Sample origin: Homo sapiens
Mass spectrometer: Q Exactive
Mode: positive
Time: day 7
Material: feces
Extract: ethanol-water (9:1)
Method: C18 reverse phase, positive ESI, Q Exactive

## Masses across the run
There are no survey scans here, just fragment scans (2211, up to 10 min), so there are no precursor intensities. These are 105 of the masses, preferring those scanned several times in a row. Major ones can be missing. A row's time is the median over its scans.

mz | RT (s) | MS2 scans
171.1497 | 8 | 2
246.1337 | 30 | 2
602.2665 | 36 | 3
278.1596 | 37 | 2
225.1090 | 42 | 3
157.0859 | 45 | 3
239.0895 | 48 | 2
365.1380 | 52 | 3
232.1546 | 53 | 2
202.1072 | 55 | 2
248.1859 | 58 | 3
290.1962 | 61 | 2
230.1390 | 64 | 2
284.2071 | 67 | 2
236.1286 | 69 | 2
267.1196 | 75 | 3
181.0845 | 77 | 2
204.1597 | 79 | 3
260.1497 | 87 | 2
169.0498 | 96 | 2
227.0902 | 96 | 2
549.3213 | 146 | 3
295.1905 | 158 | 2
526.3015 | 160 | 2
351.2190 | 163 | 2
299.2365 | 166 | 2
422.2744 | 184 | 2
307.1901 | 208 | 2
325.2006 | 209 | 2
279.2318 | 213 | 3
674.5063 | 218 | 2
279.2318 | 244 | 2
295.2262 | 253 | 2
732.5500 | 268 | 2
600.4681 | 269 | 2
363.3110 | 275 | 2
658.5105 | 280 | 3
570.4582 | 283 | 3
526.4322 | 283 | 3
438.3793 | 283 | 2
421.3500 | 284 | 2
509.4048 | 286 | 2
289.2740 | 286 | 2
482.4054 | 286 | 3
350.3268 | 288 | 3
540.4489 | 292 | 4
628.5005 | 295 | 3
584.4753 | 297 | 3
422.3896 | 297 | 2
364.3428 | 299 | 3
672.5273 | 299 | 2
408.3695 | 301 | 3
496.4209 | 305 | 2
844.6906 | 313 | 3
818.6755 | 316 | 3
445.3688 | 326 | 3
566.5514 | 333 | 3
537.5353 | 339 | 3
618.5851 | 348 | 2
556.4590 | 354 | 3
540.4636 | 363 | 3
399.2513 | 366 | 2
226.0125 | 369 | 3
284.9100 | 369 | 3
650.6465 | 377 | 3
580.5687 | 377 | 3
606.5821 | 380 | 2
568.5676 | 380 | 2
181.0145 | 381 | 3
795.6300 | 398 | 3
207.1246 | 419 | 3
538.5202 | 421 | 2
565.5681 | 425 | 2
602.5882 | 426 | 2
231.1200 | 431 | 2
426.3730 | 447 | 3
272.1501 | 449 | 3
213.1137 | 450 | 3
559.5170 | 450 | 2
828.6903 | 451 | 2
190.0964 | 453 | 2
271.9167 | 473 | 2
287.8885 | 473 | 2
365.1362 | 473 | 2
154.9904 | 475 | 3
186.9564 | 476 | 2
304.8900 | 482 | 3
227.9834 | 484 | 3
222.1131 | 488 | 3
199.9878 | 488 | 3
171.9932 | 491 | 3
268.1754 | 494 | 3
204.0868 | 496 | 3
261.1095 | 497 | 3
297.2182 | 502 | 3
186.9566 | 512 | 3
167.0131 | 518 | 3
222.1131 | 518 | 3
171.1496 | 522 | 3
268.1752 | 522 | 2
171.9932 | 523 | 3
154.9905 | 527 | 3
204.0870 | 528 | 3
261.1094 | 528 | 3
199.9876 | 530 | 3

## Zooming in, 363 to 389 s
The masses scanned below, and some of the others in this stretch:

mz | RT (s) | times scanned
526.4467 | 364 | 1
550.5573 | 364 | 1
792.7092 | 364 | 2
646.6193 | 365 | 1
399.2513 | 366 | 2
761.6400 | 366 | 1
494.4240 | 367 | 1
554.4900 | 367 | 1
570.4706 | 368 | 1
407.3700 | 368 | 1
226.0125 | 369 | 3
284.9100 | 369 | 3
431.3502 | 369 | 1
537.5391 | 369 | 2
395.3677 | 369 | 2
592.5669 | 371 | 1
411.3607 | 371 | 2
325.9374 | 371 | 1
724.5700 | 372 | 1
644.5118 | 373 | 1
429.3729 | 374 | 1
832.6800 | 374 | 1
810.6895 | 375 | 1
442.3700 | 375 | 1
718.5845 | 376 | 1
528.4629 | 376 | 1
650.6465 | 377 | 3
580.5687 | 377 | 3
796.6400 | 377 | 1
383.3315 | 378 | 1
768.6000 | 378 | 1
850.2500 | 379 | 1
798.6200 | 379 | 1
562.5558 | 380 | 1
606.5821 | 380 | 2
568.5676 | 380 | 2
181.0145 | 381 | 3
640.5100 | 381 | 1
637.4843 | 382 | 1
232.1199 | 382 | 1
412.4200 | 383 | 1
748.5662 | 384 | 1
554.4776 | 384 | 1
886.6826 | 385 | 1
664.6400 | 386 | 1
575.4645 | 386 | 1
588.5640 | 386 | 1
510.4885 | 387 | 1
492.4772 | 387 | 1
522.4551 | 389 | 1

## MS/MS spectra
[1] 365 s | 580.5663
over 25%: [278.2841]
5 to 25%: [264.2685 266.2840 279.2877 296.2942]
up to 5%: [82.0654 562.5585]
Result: A weak lead: Cer 37:1;O2, C37H73NO3, [M+H]+.
Peaks: m/z 562.5585 C37H72NO2+ (H2O lost); m/z 296.2942 C19H38NO+; m/z 278.2841 C19H36N+; m/z 266.2840 C18H36N+; m/z 264.2685 C18H34N+; m/z 82.0654 C5H8N+

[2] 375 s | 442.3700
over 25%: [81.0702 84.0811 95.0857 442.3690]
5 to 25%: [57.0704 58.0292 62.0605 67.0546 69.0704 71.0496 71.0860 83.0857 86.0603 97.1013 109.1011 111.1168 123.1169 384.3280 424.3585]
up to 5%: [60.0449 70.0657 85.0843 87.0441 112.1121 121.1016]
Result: Ion C29H48NO2+, likely [M+H]+ of C29H47NO2; structure open. This scan alone may not settle the call.
Peaks: m/z 442.3690 precursor; m/z 424.3585 C29H46NO+ (H2O lost); m/z 384.3280 C26H42NO+ (C3H6O lost); m/z 123.1169 C9H15+; m/z 111.1168 C8H15+; m/z 109.1011 C8H13+; m/z 97.1013 C7H13+; m/z 95.0857 C7H11+; m/z 86.0603 C4H8NO+; m/z 84.0811 C5H10N+; m/z 83.0857 C6H11+; m/z 81.0702 C6H9+; m/z 71.0860 C5H11+; m/z 71.0496 C4H7O+; m/z 70.0657 C4H8N+; m/z 69.0704 C5H9+; m/z 67.0546 C5H7+; m/z 62.0605 C2H8NO+; m/z 58.0292 C2H4NO+; m/z 57.0704 C4H9+
Chance of each structure for C29H47NO2 [M+H]+: 12% COC1CCC2(C)C(CCC3C4CCC5(CC(C)=C4CC32)OC2CC(C)CNC2C5C)C1; 8% CC(CC1CCCCN(C)C1=O)C1CCC2C3CC=C4CC(O)CCC4(C)C3CCC12C; 5% CCN1CCCC(CC(C)C2CCC3C4CC=C5CC(O)CCC5(C)C4CCC23C)C1=O; 3% CC1=C2CC3C(CCC4CC(C)CCC43C)C2CCC2(C1)OC1CC(C)CN(O)C1C2C; 72% none of these

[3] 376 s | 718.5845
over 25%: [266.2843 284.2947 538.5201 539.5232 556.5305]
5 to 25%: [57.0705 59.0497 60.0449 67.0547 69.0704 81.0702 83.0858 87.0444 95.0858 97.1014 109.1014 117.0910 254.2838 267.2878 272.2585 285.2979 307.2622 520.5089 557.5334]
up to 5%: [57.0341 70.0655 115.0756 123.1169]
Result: A weak lead: HexCer 34:0;O3, C40H79NO9, [M+H]+.
Peaks: m/z 556.5305 C34H70NO4+; m/z 538.5201 C34H68NO3+; m/z 520.5089 C34H66NO2+; m/z 307.2622 C20H35O2+; m/z 284.2947 C18H38NO+; m/z 272.2585 C16H34NO2+; m/z 266.2843 C18H36N+; m/z 254.2838 C17H36N+; m/z 123.1169 C9H15+; m/z 117.0910 C6H13O2+; m/z 115.0756 C6H11O2+; m/z 109.1014 C8H13+; m/z 97.1014 C7H13+; m/z 95.0858 C7H11+; m/z 87.0444 C4H7O2+; m/z 83.0858 C6H11+; m/z 81.0702 C6H9+; m/z 70.0655 C4H8N+; m/z 69.0704 C5H9+; m/z 67.0547 C5H7+; m/z 60.0449 C2H6NO+; m/z 59.0497 C3H7O+; m/z 57.0705 C4H9+; m/z 57.0341 C3H5O+

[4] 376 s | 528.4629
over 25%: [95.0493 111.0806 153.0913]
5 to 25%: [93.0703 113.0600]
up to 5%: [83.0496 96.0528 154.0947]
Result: Best ion formula, uncertain: C31H62NO5+. Another ion of the same compound would help confirm this.
Peaks: m/z 153.0913 C9H13O2+; m/z 113.0600 C6H9O2+; m/z 111.0806 C7H11O+; m/z 95.0493 C6H7O+; m/z 93.0703 C7H9+

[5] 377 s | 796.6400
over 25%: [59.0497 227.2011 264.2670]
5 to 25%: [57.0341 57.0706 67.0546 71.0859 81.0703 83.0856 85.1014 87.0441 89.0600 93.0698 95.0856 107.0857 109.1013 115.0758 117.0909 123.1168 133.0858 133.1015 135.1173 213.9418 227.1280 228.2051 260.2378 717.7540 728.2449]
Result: Low-mass fragments fit 135.1173 C10H15+, 133.1015 C10H13+, 123.1168 C9H15+, 115.0758 C6H11O2+, 109.1013 C8H13+, 107.0857 C8H11+, 95.0856 C7H11+, 93.0698 C7H9+, 89.0600 C4H9O2+, 87.0441 C4H7O2+, 85.1014 C6H13+, 83.0856 C6H11+, 81.0703 C6H9+, 71.0859 C5H11+, 67.0546 C5H7+, 59.0497 C3H7O+, 57.0706 C4H9+, 57.0341 C3H5O+. No confident formula. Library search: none.

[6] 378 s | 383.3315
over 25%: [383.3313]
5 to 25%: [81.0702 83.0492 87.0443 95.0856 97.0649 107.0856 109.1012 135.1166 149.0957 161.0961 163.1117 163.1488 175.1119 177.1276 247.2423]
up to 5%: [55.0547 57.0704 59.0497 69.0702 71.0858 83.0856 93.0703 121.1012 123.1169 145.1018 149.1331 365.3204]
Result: The ion is C27H43O+.
Peaks: m/z 383.3313 precursor; m/z 365.3204 C27H41+ (H2O lost); m/z 247.2423 C18H31+; m/z 177.1276 C12H17O+; m/z 175.1119 C12H15O+; m/z 163.1488 C12H19+; m/z 163.1117 C11H15O+; m/z 161.0961 C11H13O+; m/z 149.1331 C11H17+; m/z 149.0957 C10H13O+; m/z 145.1018 C11H13+; m/z 135.1166 C10H15+; m/z 123.1169 C9H15+; m/z 121.1012 C9H13+; m/z 109.1012 C8H13+; m/z 107.0856 C8H11+; m/z 97.0649 C6H9O+; m/z 95.0856 C7H11+; m/z 93.0703 C7H9+; m/z 83.0856 C6H11+; m/z 83.0492 C5H7O+; m/z 81.0702 C6H9+; m/z 71.0858 C5H11+; m/z 69.0702 C5H9+; m/z 59.0497 C3H7O+; m/z 57.0704 C4H9+; m/z 55.0547 C4H7+
Chance of each structure for C27H42O [M+H]+: 21% 3,5-cholestadien-7-one, CC(C)CCCC(C)C1CCC2C3C(=O)C=C4C=CCCC4(C)C3CCC12C; 10% Cholest-4,6-Dien-3-One, CC(C)CCCC(C)C1CCC2C3C=CC4=CC(=O)CCC4(C)C3CCC12C; 69% none of these

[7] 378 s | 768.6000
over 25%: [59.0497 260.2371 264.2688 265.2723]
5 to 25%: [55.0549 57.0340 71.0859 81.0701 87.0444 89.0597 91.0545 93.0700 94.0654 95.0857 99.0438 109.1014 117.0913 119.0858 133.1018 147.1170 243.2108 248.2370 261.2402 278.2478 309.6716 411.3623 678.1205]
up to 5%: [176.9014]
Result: A weak lead: HexCer 38:3;O3, C44H81NO9, [M+H]+. This scan alone may not settle the call.
Peaks: m/z 411.3623 C29H47O+; m/z 278.2478 C18H32NO+; m/z 264.2688 C18H34N+; m/z 260.2371 C18H30N+; m/z 248.2370 C17H30N+; m/z 243.2108 C18H27+; m/z 147.1170 C11H15+; m/z 133.1018 C10H13+; m/z 119.0858 C9H11+; m/z 117.0913 C6H13O2+; m/z 109.1014 C8H13+; m/z 99.0438 C5H7O2+; m/z 95.0857 C7H11+; m/z 94.0654 C6H8N+; m/z 93.0700 C7H9+; m/z 91.0545 C7H7+; m/z 87.0444 C4H7O2+; m/z 81.0701 C6H9+; m/z 71.0859 C5H11+; m/z 59.0497 C3H7O+; m/z 57.0340 C3H5O+; m/z 55.0549 C4H7+

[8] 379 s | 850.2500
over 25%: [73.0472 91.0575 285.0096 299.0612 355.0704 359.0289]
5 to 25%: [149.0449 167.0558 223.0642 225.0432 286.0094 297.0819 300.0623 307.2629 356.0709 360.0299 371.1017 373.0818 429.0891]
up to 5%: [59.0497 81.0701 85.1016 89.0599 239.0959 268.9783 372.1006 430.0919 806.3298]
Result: Reads as siloxane background ion.

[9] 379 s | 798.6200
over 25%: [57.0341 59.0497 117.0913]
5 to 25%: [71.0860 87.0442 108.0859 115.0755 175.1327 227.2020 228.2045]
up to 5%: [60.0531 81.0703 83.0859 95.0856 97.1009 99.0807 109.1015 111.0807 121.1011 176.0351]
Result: Low-mass fragments fit 117.0913 C6H13O2+, 115.0755 C6H11O2+, 87.0442 C4H7O2+, 71.0860 C5H11+, 59.0497 C3H7O+, 57.0341 C3H5O+. No confident formula. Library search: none.

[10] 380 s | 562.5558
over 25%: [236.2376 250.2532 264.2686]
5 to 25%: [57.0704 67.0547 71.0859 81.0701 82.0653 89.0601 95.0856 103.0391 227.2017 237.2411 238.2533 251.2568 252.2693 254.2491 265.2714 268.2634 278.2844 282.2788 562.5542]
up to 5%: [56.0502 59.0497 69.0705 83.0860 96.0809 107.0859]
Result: Fragments are those of a ceramide. Mass fits Cer 37:1;O2, C37H73NO3, as [M+H-H2O]+.
Peaks: m/z 562.5542 precursor; m/z 282.2788 C18H36NO+; m/z 278.2844 C19H36N+; m/z 268.2634 C17H34NO+; m/z 264.2686 C18H34N+; m/z 254.2491 C16H32NO+; m/z 252.2693 C17H34N+; m/z 250.2532 C17H32N+; m/z 238.2533 C16H32N+; m/z 236.2376 C16H30N+; m/z 227.2017 C14H27O2+; m/z 95.0856 C7H11+; m/z 82.0653 C5H8N+; m/z 81.0701 C6H9+; m/z 71.0859 C5H11+; m/z 67.0547 C5H7+; m/z 59.0497 C3H7O+; m/z 57.0704 C4H9+; m/z 56.0502 C3H6N+

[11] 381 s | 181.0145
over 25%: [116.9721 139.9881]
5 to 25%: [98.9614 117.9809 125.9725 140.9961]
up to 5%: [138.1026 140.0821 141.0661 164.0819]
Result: Likely nickel adduct ion: NiC6H9N3+.

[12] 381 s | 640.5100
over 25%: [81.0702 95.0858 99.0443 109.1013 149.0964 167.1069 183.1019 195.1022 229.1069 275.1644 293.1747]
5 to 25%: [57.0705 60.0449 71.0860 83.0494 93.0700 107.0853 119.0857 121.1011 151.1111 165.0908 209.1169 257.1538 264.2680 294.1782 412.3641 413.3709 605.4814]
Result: Low-mass fragments fit 149.0964 C10H13O+, 121.1011 C9H13+, 119.0857 C9H11+, 109.1013 C8H13+, 107.0853 C8H11+, 99.0443 C5H7O2+, 95.0858 C7H11+, 93.0700 C7H9+, 83.0494 C5H7O+, 81.0702 C6H9+, 71.0860 C5H11+, 60.0449 C2H6NO+, 57.0705 C4H9+. No confident formula. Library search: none.

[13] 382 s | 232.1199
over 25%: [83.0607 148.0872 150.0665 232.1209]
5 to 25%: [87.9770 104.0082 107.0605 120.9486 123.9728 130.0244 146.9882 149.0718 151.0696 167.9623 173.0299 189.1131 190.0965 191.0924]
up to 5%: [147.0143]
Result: Ion C11H14N5O+, likely [M+H]+ of C11H13N5O; structure open.
Peaks: m/z 232.1209 precursor; m/z 191.0924 C9H11N4O+ (C2H3N lost); m/z 189.1131 C10H13N4+ (HNCO lost); m/z 150.0665 C7H8N3O+ (C4H6N2 lost); m/z 149.0718 C8H9N2O+ (C3H5N3 lost); m/z 148.0872 C8H10N3+ (C3H4N2O lost); m/z 107.0605 C6H7N2+; m/z 83.0607 C4H7N2+

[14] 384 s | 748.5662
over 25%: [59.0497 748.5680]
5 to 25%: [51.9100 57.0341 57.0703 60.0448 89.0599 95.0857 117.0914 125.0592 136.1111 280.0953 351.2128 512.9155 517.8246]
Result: A weak lead: HexCer 36:2;O2, C42H79NO8, [M+Na]+. Another ion of the same compound would help confirm this.
Peaks: m/z 748.5680 precursor; m/z 125.0592 C7H9O2+; m/z 117.0914 C6H13O2+; m/z 95.0857 C7H11+; m/z 60.0448 C2H6NO+; m/z 59.0497 C3H7O+; m/z 57.0703 C4H9+; m/z 57.0341 C3H5O+

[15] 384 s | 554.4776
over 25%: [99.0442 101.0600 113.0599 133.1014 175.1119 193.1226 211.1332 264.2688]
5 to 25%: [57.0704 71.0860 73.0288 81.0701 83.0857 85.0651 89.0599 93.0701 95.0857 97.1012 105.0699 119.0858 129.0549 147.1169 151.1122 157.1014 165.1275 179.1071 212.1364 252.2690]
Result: Best ion formula, uncertain: C33H64NO5+. This spectrum alone may not be enough to confirm it.
Peaks: m/z 264.2688 C18H34N+; m/z 252.2690 C17H34N+; m/z 211.1332 C12H19O3+; m/z 193.1226 C12H17O2+; m/z 179.1071 C11H15O2+; m/z 175.1119 C12H15O+; m/z 165.1275 C11H17O+; m/z 157.1014 C12H13+; m/z 151.1122 C10H15O+; m/z 147.1169 C11H15+; m/z 133.1014 C10H13+; m/z 129.0549 C6H9O3+; m/z 119.0858 C9H11+; m/z 113.0599 C6H9O2+; m/z 105.0699 C8H9+; m/z 101.0600 C5H9O2+; m/z 99.0442 C5H7O2+; m/z 97.1012 C7H13+; m/z 95.0857 C7H11+; m/z 93.0701 C7H9+; m/z 85.0651 C5H9O+; m/z 83.0857 C6H11+; m/z 81.0701 C6H9+; m/z 73.0288 C3H5O2+; m/z 71.0860 C5H11+; m/z 57.0704 C4H9+
Chance of each structure for C33H63NO5 [M+H]+: 8% CC(C)CCCCCCCCCCCC(=O)OC(CCCCCCCCCCC(C)C)CC(=O)NCC(=O)O; 6% Topostin B-553, CCCCCCCCCCCCCC(CC(=O)NCC(=O)O)OC(=O)CCCCCCCCCCCC(C)C; 86% none of these

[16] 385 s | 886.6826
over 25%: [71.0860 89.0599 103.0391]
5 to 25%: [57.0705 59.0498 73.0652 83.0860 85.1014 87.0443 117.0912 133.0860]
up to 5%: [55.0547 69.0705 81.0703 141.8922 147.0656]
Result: Low-mass fragments fit 117.0912 C6H13O2+, 103.0391 C4H7O3+, 89.0599 C4H9O2+, 87.0443 C4H7O2+, 85.1014 C6H13+, 83.0860 C6H11+, 73.0652 C4H9O+, 71.0860 C5H11+, 59.0498 C3H7O+, 57.0705 C4H9+. Commonly read as 89.0599 (polyethylene glycol unit), though other structures fit. No confident formula. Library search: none.

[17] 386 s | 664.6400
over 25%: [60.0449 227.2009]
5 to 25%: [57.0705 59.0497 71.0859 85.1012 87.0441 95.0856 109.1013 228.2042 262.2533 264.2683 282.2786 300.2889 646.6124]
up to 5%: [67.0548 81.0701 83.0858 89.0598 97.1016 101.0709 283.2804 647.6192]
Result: Low-mass fragments fit 109.1013 C8H13+, 95.0856 C7H11+, 87.0441 C4H7O2+, 85.1012 C6H13+, 71.0859 C5H11+, 60.0449 C2H6NO+, 59.0497 C3H7O+, 57.0705 C4H9+. No confident formula. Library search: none.

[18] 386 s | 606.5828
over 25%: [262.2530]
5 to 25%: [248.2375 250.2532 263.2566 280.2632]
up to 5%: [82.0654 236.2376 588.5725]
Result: A weak lead: Cer 39:2;O2, C39H75NO3, [M+H]+.
Peaks: m/z 588.5725 C39H74NO2+ (H2O lost); m/z 280.2632 C18H34NO+; m/z 262.2530 C18H32N+; m/z 250.2532 C17H32N+; m/z 248.2375 C17H30N+; m/z 82.0654 C5H8N+

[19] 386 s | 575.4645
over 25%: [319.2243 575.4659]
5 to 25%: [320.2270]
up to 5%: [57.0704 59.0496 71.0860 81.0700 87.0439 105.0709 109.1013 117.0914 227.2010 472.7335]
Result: Ion C34H64NaO5+, likely [M+Na]+ of C34H64O5; structure open. Another ion of the same compound would help confirm this.
Peaks: m/z 575.4659 precursor; m/z 319.2243 C18H32NaO3+; m/z 227.2010 C14H27O2+; m/z 117.0914 C6H13O2+; m/z 109.1013 C8H13+; m/z 87.0439 C4H7O2+; m/z 81.0700 C6H9+; m/z 71.0860 C5H11+; m/z 59.0496 C3H7O+; m/z 57.0704 C4H9+

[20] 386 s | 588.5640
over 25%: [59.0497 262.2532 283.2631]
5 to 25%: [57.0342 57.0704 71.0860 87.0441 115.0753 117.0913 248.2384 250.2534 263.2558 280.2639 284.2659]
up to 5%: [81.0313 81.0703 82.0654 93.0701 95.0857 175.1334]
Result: Low-mass fragments fit 117.0913 C6H13O2+, 87.0441 C4H7O2+, 71.0860 C5H11+, 59.0497 C3H7O+, 57.0704 C4H9+, 57.0342 C3H5O+. No confident formula. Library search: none.

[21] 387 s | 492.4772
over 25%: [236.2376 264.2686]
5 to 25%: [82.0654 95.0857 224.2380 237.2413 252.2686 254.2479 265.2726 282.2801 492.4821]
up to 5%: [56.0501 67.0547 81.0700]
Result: Cer 32:1;O2, C32H63NO3, [M+H-H2O]+; ceramide by its class-specific fragments.
Peaks: m/z 492.4821 precursor; m/z 282.2801 C18H36NO+; m/z 264.2686 C18H34N+; m/z 254.2479 C16H32NO+; m/z 252.2686 C17H34N+; m/z 236.2376 C16H30N+; m/z 224.2380 C15H30N+; m/z 95.0857 C7H11+; m/z 82.0654 C5H8N+

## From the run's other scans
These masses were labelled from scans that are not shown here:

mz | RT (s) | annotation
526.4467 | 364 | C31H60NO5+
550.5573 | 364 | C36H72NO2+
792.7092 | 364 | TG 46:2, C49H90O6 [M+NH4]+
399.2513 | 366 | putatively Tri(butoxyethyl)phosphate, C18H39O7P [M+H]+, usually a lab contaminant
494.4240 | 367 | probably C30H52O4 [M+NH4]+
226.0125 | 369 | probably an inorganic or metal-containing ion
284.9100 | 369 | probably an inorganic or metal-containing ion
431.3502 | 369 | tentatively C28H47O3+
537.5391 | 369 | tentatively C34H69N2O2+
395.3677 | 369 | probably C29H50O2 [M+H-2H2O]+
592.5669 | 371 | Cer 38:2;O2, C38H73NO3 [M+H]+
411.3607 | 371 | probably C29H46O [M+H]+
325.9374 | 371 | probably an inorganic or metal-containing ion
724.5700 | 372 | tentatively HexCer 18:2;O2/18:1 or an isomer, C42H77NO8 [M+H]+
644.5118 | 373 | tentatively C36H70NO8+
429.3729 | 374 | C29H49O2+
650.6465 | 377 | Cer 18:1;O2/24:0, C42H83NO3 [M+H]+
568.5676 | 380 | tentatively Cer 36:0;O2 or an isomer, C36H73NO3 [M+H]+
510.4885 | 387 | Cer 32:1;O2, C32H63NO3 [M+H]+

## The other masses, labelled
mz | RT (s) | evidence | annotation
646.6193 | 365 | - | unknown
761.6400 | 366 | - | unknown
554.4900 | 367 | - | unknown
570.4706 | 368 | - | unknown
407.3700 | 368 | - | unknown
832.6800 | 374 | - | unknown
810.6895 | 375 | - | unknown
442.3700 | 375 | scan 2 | probably C29H47NO2 [M+H]+
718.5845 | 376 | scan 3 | tentatively HexCer 34:0;O3, C40H79NO9 [M+H]+
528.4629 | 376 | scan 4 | tentatively C31H62NO5+
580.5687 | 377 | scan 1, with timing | probably [M+H]+ of the molecule that gives 562.5558 (Cer 37:1;O2)
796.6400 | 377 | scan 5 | unknown
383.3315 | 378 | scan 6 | C27H43O+
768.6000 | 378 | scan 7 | tentatively HexCer 38:3;O3, C44H81NO9 [M+H]+
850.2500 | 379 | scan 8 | probably a siloxane background ion
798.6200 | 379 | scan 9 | unknown
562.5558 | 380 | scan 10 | Cer 37:1;O2, C37H73NO3 [M+H-H2O]+
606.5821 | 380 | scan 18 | tentatively Cer 39:2;O2, C39H75NO3 [M+H]+
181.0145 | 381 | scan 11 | probably a nickel adduct ion
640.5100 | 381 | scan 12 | unknown
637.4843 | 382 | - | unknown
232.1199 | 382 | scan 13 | probably C11H13N5O [M+H]+
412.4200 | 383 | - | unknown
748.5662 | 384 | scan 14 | tentatively HexCer 36:2;O2, C42H79NO8 [M+Na]+
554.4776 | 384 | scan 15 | tentatively C33H64NO5+
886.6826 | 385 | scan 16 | unknown
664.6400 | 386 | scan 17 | unknown
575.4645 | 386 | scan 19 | probably C34H64O5 [M+Na]+
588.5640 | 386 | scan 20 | unknown
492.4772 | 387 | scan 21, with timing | probably [M+H-H2O]+ of the molecule that gives 510.4885 (Cer 32:1;O2)
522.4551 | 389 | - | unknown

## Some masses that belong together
- At 380 s, 2 masses probably come from one molecule, Cer 37:1;O2 (C37H73NO3): 562.5558 [M+H-H2O]+ and 580.5687 [M+H]+.
- At 387 s, 2 masses probably come from one molecule, Cer 32:1;O2 (C32H63NO3): 510.4885 [M+H]+ and 492.4772 [M+H-H2O]+.